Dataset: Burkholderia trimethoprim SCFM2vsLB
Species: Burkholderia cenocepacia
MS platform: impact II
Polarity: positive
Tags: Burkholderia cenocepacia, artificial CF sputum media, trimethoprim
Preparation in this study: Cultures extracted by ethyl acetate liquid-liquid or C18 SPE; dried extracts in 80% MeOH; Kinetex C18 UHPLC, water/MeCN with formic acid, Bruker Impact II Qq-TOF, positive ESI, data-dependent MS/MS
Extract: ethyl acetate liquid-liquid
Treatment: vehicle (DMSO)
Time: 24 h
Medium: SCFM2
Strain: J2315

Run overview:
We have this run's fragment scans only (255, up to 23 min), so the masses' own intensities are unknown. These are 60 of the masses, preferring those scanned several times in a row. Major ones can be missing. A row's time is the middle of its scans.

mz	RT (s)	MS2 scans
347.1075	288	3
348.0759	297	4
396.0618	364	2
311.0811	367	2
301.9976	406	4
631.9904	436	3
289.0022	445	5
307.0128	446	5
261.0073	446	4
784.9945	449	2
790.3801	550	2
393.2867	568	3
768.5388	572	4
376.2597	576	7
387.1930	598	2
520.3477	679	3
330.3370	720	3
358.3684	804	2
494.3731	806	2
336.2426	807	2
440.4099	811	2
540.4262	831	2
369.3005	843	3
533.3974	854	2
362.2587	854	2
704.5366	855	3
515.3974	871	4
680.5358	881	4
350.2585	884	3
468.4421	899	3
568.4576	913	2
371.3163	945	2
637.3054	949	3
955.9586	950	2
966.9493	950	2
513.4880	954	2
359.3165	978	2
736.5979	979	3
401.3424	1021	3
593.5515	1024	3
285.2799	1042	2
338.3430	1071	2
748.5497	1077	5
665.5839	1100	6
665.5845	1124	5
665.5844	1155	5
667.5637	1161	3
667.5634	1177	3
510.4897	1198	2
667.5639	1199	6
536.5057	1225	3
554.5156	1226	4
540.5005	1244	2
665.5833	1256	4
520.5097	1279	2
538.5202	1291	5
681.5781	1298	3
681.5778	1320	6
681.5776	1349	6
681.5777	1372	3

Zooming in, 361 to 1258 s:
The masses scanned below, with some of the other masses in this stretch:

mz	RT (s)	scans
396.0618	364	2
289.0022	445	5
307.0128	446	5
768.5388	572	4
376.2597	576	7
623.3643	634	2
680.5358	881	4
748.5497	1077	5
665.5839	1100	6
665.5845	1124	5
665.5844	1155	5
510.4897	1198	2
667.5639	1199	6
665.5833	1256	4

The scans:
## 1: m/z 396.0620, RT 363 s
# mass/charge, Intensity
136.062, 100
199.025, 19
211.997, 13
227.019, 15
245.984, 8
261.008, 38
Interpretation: Unassigned.

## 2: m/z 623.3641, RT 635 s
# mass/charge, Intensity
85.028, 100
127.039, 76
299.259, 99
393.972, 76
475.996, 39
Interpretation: Tentative composition C30H55O13+. Confidence 0.64.
Peak formulas, by exact mass:
  299.259 C18H35O3+
  127.039 C6H7O3+
  85.028 C4H5O2+

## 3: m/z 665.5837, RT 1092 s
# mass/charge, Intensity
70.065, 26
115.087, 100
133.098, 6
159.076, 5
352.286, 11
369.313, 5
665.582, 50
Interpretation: Tentatively CCCCCCCCCC=CCCCCCCCCCC(=O)OC(CCCCCC)CCCCCCC(=O)NC(CCCN)C(=O)O or a related isomer (C40H76N2O5, [M+H]+). Confidence 0.53.
Peak formulas, by exact mass:
  665.582 precursor
  369.313 C21H41N2O3+
  352.286 C21H38NO3+
  159.076 C6H11N2O3+
  133.098 C5H13N2O2+
  115.087 C5H11N2O+
  70.065 C4H8N+

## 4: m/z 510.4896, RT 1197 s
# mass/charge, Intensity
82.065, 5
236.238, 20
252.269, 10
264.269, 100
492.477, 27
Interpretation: Tentatively the lipid Cer 32:1;O2 (C32H63NO3, [M+H]+). Confidence 0.56.
Peak formulas, by exact mass:
  492.477 C32H62NO2+ (H2O lost)
  264.269 C18H34N+
  252.269 C17H34N+
  236.238 C16H30N+
  82.065 C5H8N+

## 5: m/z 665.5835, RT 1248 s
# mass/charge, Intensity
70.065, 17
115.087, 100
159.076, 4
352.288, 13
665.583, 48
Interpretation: Ion C40H77N2O5+, likely [M+H]+ of C40H76N2O5; structure open. Confidence 0.80.
Possible structures for C40H76N2O5 [M+H]+ (probability):
  0.11 CCCCCCCCCC=CCCCCCCCC(=O)OC(CCCCCCCC)CCCCCCC(=O)NC(CCCN)C(=O)O
  0.10 CCCCCCCCCCCCCC(CC(=O)NC(CCCN)C(=O)O)OC(=O)CCCCCCCCCC1CC1CCCCCC
  0.08 CCCCCCC=CCCCCCCCC(=O)OC(CCCCCCCCCC)CCCCCCCC(=O)NC(CCCN)C(=O)O
  0.03 CCCCCCCCC=CCCCC(CCCCCCCC(=O)NC(CCCN)C(=O)O)OC(=O)CCCCCCCCCCCC
  0.68 not listed
Peak formulas, by exact mass:
  665.583 precursor
  159.076 C6H11N2O3+
  115.087 C5H11N2O+
  70.065 C4H8N+

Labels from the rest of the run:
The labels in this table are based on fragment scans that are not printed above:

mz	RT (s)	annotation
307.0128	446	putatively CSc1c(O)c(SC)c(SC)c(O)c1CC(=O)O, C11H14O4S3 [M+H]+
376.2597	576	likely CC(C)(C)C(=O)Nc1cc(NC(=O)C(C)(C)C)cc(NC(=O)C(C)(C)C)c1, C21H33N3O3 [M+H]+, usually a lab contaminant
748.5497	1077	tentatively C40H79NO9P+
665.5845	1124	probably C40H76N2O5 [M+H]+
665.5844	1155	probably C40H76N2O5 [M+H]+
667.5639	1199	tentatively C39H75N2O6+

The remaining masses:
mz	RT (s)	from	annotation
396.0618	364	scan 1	unknown
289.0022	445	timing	probably [M+H-H2O]+ of the molecule that gives 307.0128 (putatively CSc1c(O)c(SC)c(SC)c(O)c1CC(=O)O)
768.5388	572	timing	probably [2M+NH4]+ of the molecule that gives 376.2597 (C21H33N3O3), usually a lab contaminant
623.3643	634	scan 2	tentatively C30H55O13+
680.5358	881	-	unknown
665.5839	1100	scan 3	tentatively CCCCCCCCCC=CCCCCCCCCCC(=O)OC(CCCCCC)CCCCCCC(=O)NC(CCCN)C(=O)O or an isomer, C40H76N2O5 [M+H]+
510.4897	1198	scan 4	tentatively Cer 32:1;O2, C32H63NO3 [M+H]+
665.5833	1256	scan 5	probably C40H76N2O5 [M+H]+

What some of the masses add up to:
- At 446 s, 2 masses probably come from one molecule, putatively CSc1c(O)c(SC)c(SC)c(O)c1CC(=O)O (C11H14O4S3): 307.0128 [M+H]+ and 289.0022 [M+H-H2O]+.
- At 576 s, 2 masses probably come from one molecule, likely CC(C)(C)C(=O)Nc1cc(NC(=O)C(C)(C)C)cc(NC(=O)C(C)(C)C)c1 (C21H33N3O3), usually a lab contaminant: 376.2597 [M+H]+ and 768.5388 [2M+NH4]+.